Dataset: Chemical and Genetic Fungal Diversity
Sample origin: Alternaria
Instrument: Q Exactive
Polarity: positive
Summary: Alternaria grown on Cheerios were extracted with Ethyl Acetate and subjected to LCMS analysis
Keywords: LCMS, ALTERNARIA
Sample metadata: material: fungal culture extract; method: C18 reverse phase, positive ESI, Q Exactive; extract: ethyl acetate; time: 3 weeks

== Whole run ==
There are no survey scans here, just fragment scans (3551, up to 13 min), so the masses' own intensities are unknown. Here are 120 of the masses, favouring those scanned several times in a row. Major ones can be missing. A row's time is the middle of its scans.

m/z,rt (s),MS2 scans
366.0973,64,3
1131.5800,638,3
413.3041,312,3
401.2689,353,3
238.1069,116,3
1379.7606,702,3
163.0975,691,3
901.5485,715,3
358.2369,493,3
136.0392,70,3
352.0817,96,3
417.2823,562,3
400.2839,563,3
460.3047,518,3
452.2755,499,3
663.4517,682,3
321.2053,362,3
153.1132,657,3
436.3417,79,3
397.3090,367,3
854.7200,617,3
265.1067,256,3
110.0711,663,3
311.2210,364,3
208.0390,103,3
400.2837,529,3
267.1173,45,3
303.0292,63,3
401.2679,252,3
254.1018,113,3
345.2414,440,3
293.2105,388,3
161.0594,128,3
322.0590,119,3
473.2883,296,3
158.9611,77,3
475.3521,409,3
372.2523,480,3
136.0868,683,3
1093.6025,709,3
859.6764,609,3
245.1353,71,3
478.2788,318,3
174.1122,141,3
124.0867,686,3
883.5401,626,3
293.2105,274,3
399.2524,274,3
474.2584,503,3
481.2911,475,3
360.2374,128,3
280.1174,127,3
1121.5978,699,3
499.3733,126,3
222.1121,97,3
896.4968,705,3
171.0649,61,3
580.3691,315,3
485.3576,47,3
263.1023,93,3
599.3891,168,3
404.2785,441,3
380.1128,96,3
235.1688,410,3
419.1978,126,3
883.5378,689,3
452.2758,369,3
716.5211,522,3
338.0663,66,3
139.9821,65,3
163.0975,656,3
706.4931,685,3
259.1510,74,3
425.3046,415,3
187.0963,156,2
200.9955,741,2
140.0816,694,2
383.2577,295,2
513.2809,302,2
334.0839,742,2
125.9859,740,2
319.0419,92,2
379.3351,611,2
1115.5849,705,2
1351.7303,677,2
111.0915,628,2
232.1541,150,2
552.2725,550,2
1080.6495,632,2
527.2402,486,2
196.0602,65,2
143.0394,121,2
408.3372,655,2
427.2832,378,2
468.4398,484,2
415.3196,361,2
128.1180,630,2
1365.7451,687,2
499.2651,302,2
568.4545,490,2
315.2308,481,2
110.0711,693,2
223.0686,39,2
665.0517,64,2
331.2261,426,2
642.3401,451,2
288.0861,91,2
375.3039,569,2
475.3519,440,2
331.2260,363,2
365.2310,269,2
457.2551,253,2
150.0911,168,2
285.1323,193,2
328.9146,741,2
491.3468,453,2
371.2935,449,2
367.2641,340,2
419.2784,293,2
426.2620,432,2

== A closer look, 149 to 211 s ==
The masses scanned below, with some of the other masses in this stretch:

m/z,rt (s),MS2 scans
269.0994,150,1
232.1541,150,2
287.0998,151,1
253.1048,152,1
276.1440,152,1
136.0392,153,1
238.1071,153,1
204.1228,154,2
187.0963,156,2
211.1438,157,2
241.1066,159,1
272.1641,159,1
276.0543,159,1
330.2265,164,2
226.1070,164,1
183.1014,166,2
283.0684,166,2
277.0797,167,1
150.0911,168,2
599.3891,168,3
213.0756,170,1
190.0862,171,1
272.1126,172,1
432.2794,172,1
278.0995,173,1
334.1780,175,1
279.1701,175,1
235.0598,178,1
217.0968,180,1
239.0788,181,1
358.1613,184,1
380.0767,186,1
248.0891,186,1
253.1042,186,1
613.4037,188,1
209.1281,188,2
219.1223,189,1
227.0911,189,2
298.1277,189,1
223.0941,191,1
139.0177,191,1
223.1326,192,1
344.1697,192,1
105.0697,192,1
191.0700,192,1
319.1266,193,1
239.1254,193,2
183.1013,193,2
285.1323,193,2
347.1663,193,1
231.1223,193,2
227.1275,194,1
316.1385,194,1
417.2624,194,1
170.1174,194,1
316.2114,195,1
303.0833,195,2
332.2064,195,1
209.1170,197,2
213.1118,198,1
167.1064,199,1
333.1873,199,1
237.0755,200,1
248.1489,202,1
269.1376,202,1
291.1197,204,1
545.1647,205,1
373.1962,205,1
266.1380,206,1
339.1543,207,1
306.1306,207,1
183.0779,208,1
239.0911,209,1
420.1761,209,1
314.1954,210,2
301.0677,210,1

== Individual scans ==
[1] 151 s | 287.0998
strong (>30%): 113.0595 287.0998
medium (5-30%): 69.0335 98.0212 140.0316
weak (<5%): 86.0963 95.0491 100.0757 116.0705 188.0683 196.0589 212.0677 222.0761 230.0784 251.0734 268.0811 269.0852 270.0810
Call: Likely formula C13H16N2O4 ([M+Na]+, ion C13H16N2NaO4+). Class: Carboxylic acids and derivatives.
Structure candidates for C13H16N2O4 [M+Na]+, most likely first: 2-[[(2S)-2-acetamido-3-phenylpropanoyl]amino]acetic acid, CC(=O)NC(Cc1ccccc1)C(=O)NCC(=O)O (0.13); none of these (0.87)
Peak formulas, by exact mass: 69.0335 = C4H5O+; 86.0963 = C5H12N+; 98.0212 = C2H5NNaO2+ (C11H11NO2 lost); 113.0595 = C6H9O2+ (C7H7N2NaO2 lost); 140.0316 = C4H7NNaO3+ (C9H9NO lost); 287.0998 = C13H16N2NaO4+ precursor

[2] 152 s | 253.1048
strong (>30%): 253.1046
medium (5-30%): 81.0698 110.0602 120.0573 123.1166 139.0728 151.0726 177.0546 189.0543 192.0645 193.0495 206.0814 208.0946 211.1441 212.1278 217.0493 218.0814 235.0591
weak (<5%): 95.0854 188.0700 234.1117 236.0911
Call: Fragments with one fitting formula: 123.1166 C9H15+, 110.0602 C6H8NO+, 95.0854 C7H11+, 81.0698 C6H9+. No formula scored well. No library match.

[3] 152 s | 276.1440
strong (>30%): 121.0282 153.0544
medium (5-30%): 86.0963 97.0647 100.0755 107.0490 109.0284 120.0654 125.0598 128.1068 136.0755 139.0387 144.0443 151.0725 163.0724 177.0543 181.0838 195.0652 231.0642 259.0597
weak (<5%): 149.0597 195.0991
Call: Tentative composition C12H22NO6+. Much of the strong signal is not assigned to this ion.

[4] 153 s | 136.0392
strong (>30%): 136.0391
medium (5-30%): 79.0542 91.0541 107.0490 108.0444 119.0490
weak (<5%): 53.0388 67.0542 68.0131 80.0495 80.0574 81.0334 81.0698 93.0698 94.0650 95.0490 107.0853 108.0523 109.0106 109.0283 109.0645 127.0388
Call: Ion formula C7H6NO2+; adduct and structure open.

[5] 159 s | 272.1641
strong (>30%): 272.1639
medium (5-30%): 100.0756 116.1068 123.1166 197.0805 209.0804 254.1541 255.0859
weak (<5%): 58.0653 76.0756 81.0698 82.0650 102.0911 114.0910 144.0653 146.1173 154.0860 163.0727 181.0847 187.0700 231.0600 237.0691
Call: Likely formula C17H21NO2 ([M+H]+, ion C17H22NO2+).
Structure candidates for C17H21NO2 [M+H]+, most likely first: Napropamide, CCN(CC)C(=O)C(C)Oc1cccc2ccccc12 (0.21); none of these (0.79)
Peak formulas, by exact mass: 58.0653 = C3H8N+; 76.0756 = C3H10NO+ (C14H12O lost); 81.0698 = C6H9+ (C11H13NO2 lost); 82.0650 = C5H8N+ (C12H14O2 lost); 100.0756 = C5H10NO+ (C12H12O lost); 102.0911 = C5H12NO+ (C12H10O lost); 114.0910 = C6H12NO+ (C11H10O lost); 116.1068 = C6H14NO+ (C11H8O lost); 123.1166 = C9H15+ (C8H7NO2 lost); 146.1173 = C7H16NO2+ (C10H6 lost); 154.0860 = C8H12NO2+ (C9H10 lost); 254.1541 = C17H20NO+ (H2O lost); 272.1639 = C17H22NO2+ precursor

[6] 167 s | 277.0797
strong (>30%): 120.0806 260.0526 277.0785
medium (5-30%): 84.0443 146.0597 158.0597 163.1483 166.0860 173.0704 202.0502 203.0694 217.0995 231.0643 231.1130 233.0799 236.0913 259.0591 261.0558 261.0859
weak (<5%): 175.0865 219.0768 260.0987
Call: Tentative composition C11H14N2NaO5+. This ion alone may not settle the call.
Peak formulas, by exact mass: 84.0443 = C4H6NO+ (C7H8NNaO4 lost); 120.0806 = C8H10N+ (C3H4NNaO5 lost); 146.0597 = C9H8NO+ (C2H6NNaO4 lost); 158.0597 = C10H8NO+; 166.0860 = C9H12NO2+ (C2H2NNaO3 lost); 173.0704 = C10H9N2O+; 175.0865 = C10H11N2O+ (CH3NaO4 lost); 202.0502 = C11H8NO3+; 219.0768 = C11H11N2O3+; 260.0526 = C11H11NNaO5+ (NH3 lost); 277.0785 = C11H14N2NaO5+ precursor

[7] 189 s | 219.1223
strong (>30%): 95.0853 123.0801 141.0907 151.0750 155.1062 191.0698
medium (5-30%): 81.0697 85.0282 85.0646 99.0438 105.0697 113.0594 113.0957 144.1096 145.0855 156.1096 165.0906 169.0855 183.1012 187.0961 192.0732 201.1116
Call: Likely formula C10H18O5 ([M+H]+, ion C10H19O5+).
Peak formulas, by exact mass: 81.0697 = C6H9+ (C4H10O5 lost); 85.0282 = C4H5O2+ (C6H14O3 lost); 85.0646 = C5H9O+ (C5H10O4 lost); 95.0853 = C7H11+ (C3H8O5 lost); 99.0438 = C5H7O2+ (C5H12O3 lost); 105.0697 = C8H9+; 113.0594 = C6H9O2+ (C4H10O3 lost); 113.0957 = C7H13O+ (C3H6O4 lost); 123.0801 = C8H11O+; 141.0907 = C8H13O2+ (C2H6O3 lost); 145.0855 = C7H13O3+ (C3H6O2 lost); 151.0750 = C9H11O2+; 155.1062 = C9H15O2+ (CH2O2 + H2O lost); 165.0906 = C10H13O2+ (3 H2O lost); 169.0855 = C9H13O3+; 183.1012 = C10H15O3+ (2 H2O lost); 187.0961 = C9H15O4+ (CH4O lost); 201.1116 = C10H17O4+ (H2O lost)

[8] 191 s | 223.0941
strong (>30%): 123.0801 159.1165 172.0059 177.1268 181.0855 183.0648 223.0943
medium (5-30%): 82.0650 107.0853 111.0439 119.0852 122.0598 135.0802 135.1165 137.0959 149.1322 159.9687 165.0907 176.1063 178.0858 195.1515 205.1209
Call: Tentative composition C10H16NaO4+. A better scan would help confirm this.

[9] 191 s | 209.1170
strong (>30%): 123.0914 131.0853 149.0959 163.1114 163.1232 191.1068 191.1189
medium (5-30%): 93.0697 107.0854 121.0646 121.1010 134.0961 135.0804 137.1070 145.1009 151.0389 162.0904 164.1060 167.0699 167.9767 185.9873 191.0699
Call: Ion formula C12H17O3+; adduct and structure open.

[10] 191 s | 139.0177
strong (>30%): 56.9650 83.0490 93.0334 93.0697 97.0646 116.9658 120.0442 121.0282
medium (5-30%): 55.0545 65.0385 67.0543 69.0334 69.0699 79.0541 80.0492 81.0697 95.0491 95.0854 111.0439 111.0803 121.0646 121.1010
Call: Fragments with one fitting formula: 65.0385 C5H5+, 55.0545 C4H7+. No formula scored well. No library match.

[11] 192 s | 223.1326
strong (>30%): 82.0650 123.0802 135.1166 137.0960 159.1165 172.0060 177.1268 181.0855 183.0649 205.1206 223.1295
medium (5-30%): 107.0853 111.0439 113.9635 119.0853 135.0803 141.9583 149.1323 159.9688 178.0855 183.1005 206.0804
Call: Precursor loses C3H6 to 181.0855, CH2O2 to 177.1268, CH2O2 + H2O to 159.1165, C2H2O3 to 149.1323. Fragments with one fitting formula: 159.1165 C12H15+, 149.1323 C11H17+, 137.0960 C9H13O+, 135.1166 C10H15+, 135.0803 C9H11O+, 123.0802 C8H11O+, 119.0853 C9H11+, 111.0439 C6H7O2+, 107.0853 C8H11+. No formula scored well. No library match.

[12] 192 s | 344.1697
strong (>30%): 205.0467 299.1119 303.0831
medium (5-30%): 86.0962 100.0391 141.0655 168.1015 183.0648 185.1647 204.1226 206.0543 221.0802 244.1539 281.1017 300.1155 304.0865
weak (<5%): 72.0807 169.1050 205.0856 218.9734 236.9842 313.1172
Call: Tentative composition C16H26NO7+. This ion alone may not settle the call. Much of the strong signal is not assigned to this ion.

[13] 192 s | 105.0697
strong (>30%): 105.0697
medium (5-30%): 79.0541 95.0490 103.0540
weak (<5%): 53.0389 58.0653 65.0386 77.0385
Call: Ion formula C8H9+; adduct and structure open.

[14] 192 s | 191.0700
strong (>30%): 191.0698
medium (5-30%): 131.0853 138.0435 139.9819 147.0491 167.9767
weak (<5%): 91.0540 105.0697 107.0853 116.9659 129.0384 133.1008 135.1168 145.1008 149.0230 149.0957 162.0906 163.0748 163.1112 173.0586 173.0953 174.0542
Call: Tentative composition C11H11O3+. A better scan would help confirm this.

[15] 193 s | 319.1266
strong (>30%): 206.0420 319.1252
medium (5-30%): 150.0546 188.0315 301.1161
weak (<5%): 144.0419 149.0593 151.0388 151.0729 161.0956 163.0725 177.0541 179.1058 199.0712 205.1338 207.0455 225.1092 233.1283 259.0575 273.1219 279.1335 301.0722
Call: Tentative composition C14H20N2NaO5+.
Peak formulas, by exact mass: 144.0419 = C7H7NNaO+ (C7H13NO4 lost); 150.0546 = C8H8NO2+ (C6H12NNaO3 lost); 151.0388 = C8H7O3+ (C6H13N2NaO2 lost); 151.0729 = C7H12NaO2+ (C7H8N2O3 lost); 163.0725 = C8H12NaO2+ (C6H8N2O3 lost); 177.0541 = C10H9O3+ (C4H11N2NaO2 lost); 188.0315 = C8H7NNaO3+ (C6H13NO2 lost); 205.1338 = C12H17N2O+ (C2H3NaO4 lost); 206.0420 = C8H9NNaO4+ (C6H11NO lost); 225.1092 = C10H18NaO4+ (C4H2N2O lost); 233.1283 = C13H17N2O2+ (CH3NaO3 lost); 259.0575 = C12H12NaO5+ (C2H8N2 lost); 279.1335 = C14H19N2O4+ (HNaO lost); 301.1161 = C14H18N2NaO4+ (H2O lost); 319.1252 = C14H20N2NaO5+ precursor

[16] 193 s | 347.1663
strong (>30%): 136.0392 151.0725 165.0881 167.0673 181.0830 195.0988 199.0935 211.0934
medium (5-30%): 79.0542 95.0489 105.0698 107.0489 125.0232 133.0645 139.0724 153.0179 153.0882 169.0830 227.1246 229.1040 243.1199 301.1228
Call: Fragments with one fitting formula: 125.0232 C6H5O3+, 107.0489 C7H7O+, 105.0698 C8H9+, 95.0489 C6H7O+, 79.0542 C6H7+. Ranked ion formulas (unconfirmed): C14H28NaO8+, score 0.09. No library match.

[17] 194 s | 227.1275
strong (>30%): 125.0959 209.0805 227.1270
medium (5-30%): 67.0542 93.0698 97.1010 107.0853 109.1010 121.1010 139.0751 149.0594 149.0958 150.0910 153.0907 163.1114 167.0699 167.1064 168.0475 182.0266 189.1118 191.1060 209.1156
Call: Ion formula C12H19O4+; adduct and structure open.
Peak formulas, by exact mass: 67.0542 = C5H7+ (C7H12O4 lost); 93.0698 = C7H9+ (C5H10O4 lost); 97.1010 = C7H13+ (C5H6O4 lost); 107.0853 = C8H11+ (C4H8O4 lost); 109.1010 = C8H13+ (C4H6O4 lost); 121.1010 = C9H13+ (C3H6O4 lost); 125.0959 = C8H13O+ (C4H6O3 lost); 139.0751 = C8H11O2+ (C4H8O2 lost); 149.0594 = C9H9O2+; 149.0958 = C10H13O+ (C2H6O3 lost); 153.0907 = C9H13O2+ (C3H6O2 lost); 163.1114 = C11H15O+ (CH2O2 + H2O lost); 167.0699 = C9H11O3+ (C3H8O lost); 167.1064 = C10H15O2+ (C2H4O2 lost); 189.1118 = C9H17O4+ (C3H2 lost); 191.1060 = C12H15O2+ (2 H2O lost); 227.1270 = C12H19O4+ precursor

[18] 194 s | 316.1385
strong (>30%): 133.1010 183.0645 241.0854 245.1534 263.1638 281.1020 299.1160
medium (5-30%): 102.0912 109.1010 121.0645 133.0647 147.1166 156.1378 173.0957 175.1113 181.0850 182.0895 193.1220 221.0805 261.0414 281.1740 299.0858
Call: Ion formula C14H22NO7+; adduct and structure open. A better scan would help confirm this.
Peak formulas, by exact mass: 109.1010 = C8H13+; 121.0645 = C8H9O+ (C6H13NO6 lost); 133.0647 = C9H9O+ (C5H13NO6 lost); 133.1010 = C10H13+ (C4H9NO7 lost); 147.1166 = C11H15+ (C3H7NO7 lost); 156.1378 = C9H18NO+ (C5H4O6 lost); 173.0957 = C12H13O+; 175.1113 = C12H15O+ (C2H7NO6 lost); 181.0850 = C10H13O3+ (C4H9NO4 lost); 183.0645 = C9H11O4+ (C5H11NO3 lost); 193.1220 = C12H17O2+ (C2H5NO5 lost); 221.0805 = C12H13O4+; 281.1020 = C14H17O6+ (H2O + NH3 lost)

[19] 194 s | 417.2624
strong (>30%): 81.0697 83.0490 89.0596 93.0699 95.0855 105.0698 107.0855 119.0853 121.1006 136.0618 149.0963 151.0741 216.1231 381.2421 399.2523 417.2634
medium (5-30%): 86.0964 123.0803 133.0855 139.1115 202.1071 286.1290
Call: Precursor loses H2O to 399.2523, 2 H2O to 381.2421. Fragments with one fitting formula: 149.0963 C10H13O+, 139.1115 C9H15O+, 136.0618 C5H6N5+, 133.0855 C6H13O3+, 123.0803 C8H11O+, 121.1006 C9H13+, 119.0853 C9H11+, 107.0855 C8H11+, 105.0698 C8H9+, 95.0855 C7H11+, 93.0699 C7H9+, 89.0596 C4H9O2+, 86.0964 C5H12N+, 83.0490 C5H7O+, 81.0697 C6H9+. No formula scored well. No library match.

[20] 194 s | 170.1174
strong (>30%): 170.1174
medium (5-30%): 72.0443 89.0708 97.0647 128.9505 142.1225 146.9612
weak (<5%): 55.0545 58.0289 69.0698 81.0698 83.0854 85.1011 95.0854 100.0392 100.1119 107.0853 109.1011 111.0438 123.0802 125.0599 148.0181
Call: Likely formula C9H15NO2 ([M+H]+, ion C9H16NO2+).
Peak formulas, by exact mass: 55.0545 = C4H7+ (C5H9NO2 lost); 58.0289 = C2H4NO+ (C7H12O lost); 69.0698 = C5H9+ (C4H7NO2 lost); 72.0443 = C3H6NO+ (C6H10O lost); 81.0698 = C6H9+ (C3H7NO2 lost); 83.0854 = C6H11+ (C3H5NO2 lost); 85.1011 = C6H13+ (C3H3NO2 lost); 95.0854 = C7H11+ (C2H5NO2 lost); 97.0647 = C6H9O+ (C3H7NO lost); 100.0392 = C4H6NO2+ (C5H10 lost); 100.1119 = C6H14N+ (C3H2O2 lost); 107.0853 = C8H11+ (CH5NO2 lost); 109.1011 = C8H13+ (CH3NO2 lost); 111.0438 = C6H7O2+ (C3H9N lost); 123.0802 = C8H11O+ (CH5NO lost); 125.0599 = C7H9O2+ (C2H7N lost); 142.1225 = C8H16NO+ (CO lost); 170.1174 = C9H16NO2+ precursor

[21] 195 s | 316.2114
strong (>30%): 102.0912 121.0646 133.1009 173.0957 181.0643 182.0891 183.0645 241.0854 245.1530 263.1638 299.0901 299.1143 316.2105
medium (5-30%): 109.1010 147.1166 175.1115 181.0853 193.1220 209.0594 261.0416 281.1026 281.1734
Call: Tentative composition C16H30NO5+. A better scan would help confirm this.

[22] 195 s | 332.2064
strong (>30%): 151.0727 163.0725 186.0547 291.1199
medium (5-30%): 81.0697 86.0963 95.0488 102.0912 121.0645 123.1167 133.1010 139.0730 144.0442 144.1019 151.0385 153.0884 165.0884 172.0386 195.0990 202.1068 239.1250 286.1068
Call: Tentative composition C16H30NO6+. A better scan would help confirm this.

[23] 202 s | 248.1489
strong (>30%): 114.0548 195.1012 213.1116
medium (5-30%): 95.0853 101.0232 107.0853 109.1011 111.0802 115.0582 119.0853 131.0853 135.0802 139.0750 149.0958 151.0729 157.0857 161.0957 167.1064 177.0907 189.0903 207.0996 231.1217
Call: Ion formula C11H22NO5+; adduct and structure open.
Peak formulas, by exact mass: 95.0853 = C7H11+ (C4H11NO5 lost); 101.0232 = C4H5O3+ (C7H17NO2 lost); 107.0853 = C8H11+; 109.1011 = C8H13+ (C3H9NO5 lost); 111.0802 = C7H11O+ (C4H11NO4 lost); 119.0853 = C9H11+; 131.0853 = C10H11+; 135.0802 = C9H11O+; 139.0750 = C8H11O2+; 149.0958 = C10H13O+; 157.0857 = C8H13O3+ (C3H9NO2 lost); 167.1064 = C10H15O2+; 177.0907 = C11H13O2+; 195.1012 = C11H15O3+ (2 H2O + NH3 lost); 213.1116 = C11H17O4+ (H2O + NH3 lost); 231.1217 = C11H19O5+ (NH3 lost)

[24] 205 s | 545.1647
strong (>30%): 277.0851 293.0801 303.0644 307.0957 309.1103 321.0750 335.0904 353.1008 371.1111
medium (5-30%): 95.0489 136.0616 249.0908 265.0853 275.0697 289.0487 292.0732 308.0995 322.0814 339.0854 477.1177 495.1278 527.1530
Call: Likely formula C27H28O12 ([M+H]+, ion C27H29O12+).
Peak formulas, by exact mass: 95.0489 = C6H7O+; 249.0908 = C17H13O2+; 265.0853 = C17H13O3+; 275.0697 = C18H11O3+; 277.0851 = C18H13O3+; 292.0732 = C18H12O4+•; 293.0801 = C18H13O4+; 303.0644 = C19H11O4+; 307.0957 = C19H15O4+; 321.0750 = C19H13O5+; 335.0904 = C20H15O5+; 339.0854 = C19H15O6+; 353.1008 = C20H17O6+ (C7H12O6 lost); 371.1111 = C20H19O7+ (C7H10O5 lost); 477.1177 = C26H21O9+; 495.1278 = C26H23O10+; 527.1530 = C27H27O11+ (H2O lost)

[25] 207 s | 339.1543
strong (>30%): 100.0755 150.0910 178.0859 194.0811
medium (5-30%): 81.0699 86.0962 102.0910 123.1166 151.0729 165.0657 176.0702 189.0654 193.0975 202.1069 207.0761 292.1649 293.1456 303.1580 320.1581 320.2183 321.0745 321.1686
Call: Likely formula C16H22N2O6 ([M+H]+, ion C16H23N2O6+).
Peak formulas, by exact mass: 81.0699 = C6H9+; 86.0962 = C5H12N+; 100.0755 = C5H10NO+; 102.0910 = C5H12NO+; 123.1166 = C9H15+; 150.0910 = C9H12NO+ (C7H11NO5 lost); 165.0657 = C8H9N2O2+ (C8H14O4 lost); 176.0702 = C10H10NO2+ (C6H13NO4 lost); 178.0859 = C10H12NO2+ (C6H11NO4 lost); 189.0654 = C10H9N2O2+ (C6H14O4 lost); 193.0975 = C10H13N2O2+ (C6H10O4 lost); 194.0811 = C10H12NO3+ (C6H11NO3 lost); 202.1069 = C9H16NO4+ (C7H7NO2 lost); 207.0761 = C10H11N2O3+ (C6H12O3 lost)

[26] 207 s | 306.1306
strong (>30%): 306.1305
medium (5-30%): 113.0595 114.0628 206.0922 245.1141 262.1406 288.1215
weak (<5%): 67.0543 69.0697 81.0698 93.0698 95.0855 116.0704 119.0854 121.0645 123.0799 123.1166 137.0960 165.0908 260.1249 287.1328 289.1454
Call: Likely formula C14H21NO5 ([M+Na]+, ion C14H21NNaO5+).
Peak formulas, by exact mass: 67.0543 = C5H7+; 69.0697 = C5H9+; 81.0698 = C6H9+; 93.0698 = C7H9+; 95.0855 = C7H11+; 113.0595 = C6H9O2+ (C8H12NNaO3 lost); 116.0704 = C5H10NO2+ (C9H11NaO3 lost); 119.0854 = C9H11+ (C5H10NNaO5 lost); 121.0645 = C8H9O+ (C6H12NNaO4 lost); 123.0799 = C8H11O+ (C6H10NNaO4 lost); 123.1166 = C9H15+ (C5H6NNaO5 lost); 137.0960 = C9H13O+ (C5H8NNaO4 lost); 165.0908 = C10H13O2+ (C4H8NNaO3 lost); 245.1141 = C13H18NaO3+ (CH3NO2 lost); 260.1249 = C13H19NNaO3+ (CH2O2 lost); 262.1406 = C13H21NNaO3+ (CO2 lost); 306.1305 = C14H21NNaO5+ precursor

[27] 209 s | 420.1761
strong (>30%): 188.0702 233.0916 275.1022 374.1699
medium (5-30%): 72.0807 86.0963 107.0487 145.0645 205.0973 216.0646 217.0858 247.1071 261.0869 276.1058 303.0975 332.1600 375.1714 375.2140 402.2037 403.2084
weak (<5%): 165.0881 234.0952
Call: Likely formula C20H25N3O7 ([M+H]+, ion C20H26N3O7+). Class: Carboxylic acids and derivatives.
Peak formulas, by exact mass: 72.0807 = C4H10N+; 86.0963 = C5H12N+; 107.0487 = C7H7O+; 145.0645 = C10H9O+; 188.0702 = C11H10NO2+; 205.0973 = C11H13N2O2+; 216.0646 = C12H10NO3+; 217.0858 = C13H13O3+; 233.0916 = C12H13N2O3+ (C8H13NO4 lost); 247.1071 = C13H15N2O3+ (C7H11NO4 lost); 261.0869 = C13H13N2O4+ (C7H13NO3 lost); 275.1022 = C14H15N2O4+ (C6H11NO3 lost); 303.0975 = C15H15N2O5+ (C5H11NO2 lost); 332.1600 = C17H22N3O4+ (C3H4O3 lost); 374.1699 = C19H24N3O5+ (CH2O2 lost)

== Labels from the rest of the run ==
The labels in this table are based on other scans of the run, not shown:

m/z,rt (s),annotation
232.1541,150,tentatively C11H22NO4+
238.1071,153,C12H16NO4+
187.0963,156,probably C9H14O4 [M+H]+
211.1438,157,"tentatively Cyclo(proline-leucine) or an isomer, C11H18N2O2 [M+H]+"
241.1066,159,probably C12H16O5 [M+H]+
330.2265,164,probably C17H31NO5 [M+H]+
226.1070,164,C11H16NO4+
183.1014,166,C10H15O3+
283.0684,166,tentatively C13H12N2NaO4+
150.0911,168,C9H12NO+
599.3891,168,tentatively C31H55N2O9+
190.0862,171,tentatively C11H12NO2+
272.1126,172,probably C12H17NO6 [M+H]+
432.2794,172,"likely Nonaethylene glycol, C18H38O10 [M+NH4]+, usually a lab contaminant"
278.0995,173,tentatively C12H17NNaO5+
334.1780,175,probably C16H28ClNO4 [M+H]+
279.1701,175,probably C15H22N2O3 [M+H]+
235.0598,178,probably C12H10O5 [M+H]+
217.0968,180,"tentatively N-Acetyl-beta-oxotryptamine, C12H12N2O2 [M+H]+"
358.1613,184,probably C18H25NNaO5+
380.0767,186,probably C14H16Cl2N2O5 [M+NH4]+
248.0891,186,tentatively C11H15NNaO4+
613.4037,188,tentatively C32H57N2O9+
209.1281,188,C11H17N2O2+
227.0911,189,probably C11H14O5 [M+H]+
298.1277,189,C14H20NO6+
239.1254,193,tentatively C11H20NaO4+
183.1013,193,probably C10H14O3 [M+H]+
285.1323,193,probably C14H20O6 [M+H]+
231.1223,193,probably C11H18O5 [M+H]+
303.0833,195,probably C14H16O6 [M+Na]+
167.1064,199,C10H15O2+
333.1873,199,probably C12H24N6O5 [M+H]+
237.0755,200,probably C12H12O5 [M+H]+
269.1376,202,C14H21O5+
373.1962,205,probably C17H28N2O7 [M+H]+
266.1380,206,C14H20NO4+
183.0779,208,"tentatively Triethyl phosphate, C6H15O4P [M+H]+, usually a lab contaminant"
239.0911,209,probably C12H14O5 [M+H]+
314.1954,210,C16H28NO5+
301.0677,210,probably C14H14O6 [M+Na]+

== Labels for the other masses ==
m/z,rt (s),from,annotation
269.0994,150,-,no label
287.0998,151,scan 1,probably C13H16N2O4 [M+Na]+
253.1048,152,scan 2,no label
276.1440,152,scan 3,tentatively C12H22NO6+ (the spectrum may be mixed)
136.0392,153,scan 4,probably C7H6NO2+
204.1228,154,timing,probably [M+NH4]+ of the molecule that gives 187.0963 (C9H14O4)
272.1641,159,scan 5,probably C17H21NO2 [M+H]+
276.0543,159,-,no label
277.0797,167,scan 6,tentatively C11H14N2NaO5+
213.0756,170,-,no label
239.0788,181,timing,probably [M+Na]+ of the molecule that gives 217.0968 (tentatively N-Acetyl-beta-oxotryptamine)
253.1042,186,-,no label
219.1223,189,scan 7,probably C10H18O5 [M+H]+
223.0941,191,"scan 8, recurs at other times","tentatively C10H16NaO4+ (perhaps background, or a peak's tail)"
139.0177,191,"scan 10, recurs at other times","no label (perhaps background, or a peak's tail)"
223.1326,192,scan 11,no label
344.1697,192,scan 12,tentatively C16H26NO7+ (the spectrum may be mixed)
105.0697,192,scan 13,probably C8H9+
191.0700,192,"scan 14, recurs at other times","tentatively C11H11O3+ (perhaps background, or a peak's tail)"
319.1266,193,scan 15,tentatively C14H20N2NaO5+
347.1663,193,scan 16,no label
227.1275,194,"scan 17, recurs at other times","C12H19O4+ (perhaps background, or a peak's tail)"
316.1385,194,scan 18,probably C14H22NO7+
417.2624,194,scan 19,no label
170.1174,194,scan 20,probably C9H15NO2 [M+H]+
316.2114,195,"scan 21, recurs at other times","tentatively C16H30NO5+ (perhaps background, or a peak's tail)"
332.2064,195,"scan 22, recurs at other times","tentatively C16H30NO6+ (perhaps background, or a peak's tail)"
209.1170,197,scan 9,probably C12H17O3+
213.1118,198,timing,probably [M+H-H2O]+ of the molecule that gives 231.1223 (C11H18O5)
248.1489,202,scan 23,C11H22NO5+
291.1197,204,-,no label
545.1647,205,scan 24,probably C27H28O12 [M+H]+
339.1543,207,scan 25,probably C16H22N2O6 [M+H]+
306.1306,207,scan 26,probably C14H21NO5 [M+Na]+
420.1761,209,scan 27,probably C20H25N3O7 [M+H]+

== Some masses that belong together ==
- At 156 s, 2 masses probably come from one molecule, C9H14O4: 187.0963 [M+H]+ and 204.1228 [M+NH4]+.
- At 180 s, 2 masses probably come from one molecule, tentatively N-Acetyl-beta-oxotryptamine (C12H12N2O2): 217.0968 [M+H]+ and 239.0788 [M+Na]+.
- At 193 s, 2 masses probably come from one molecule, C11H18O5: 231.1223 [M+H]+ and 213.1118 [M+H-H2O]+.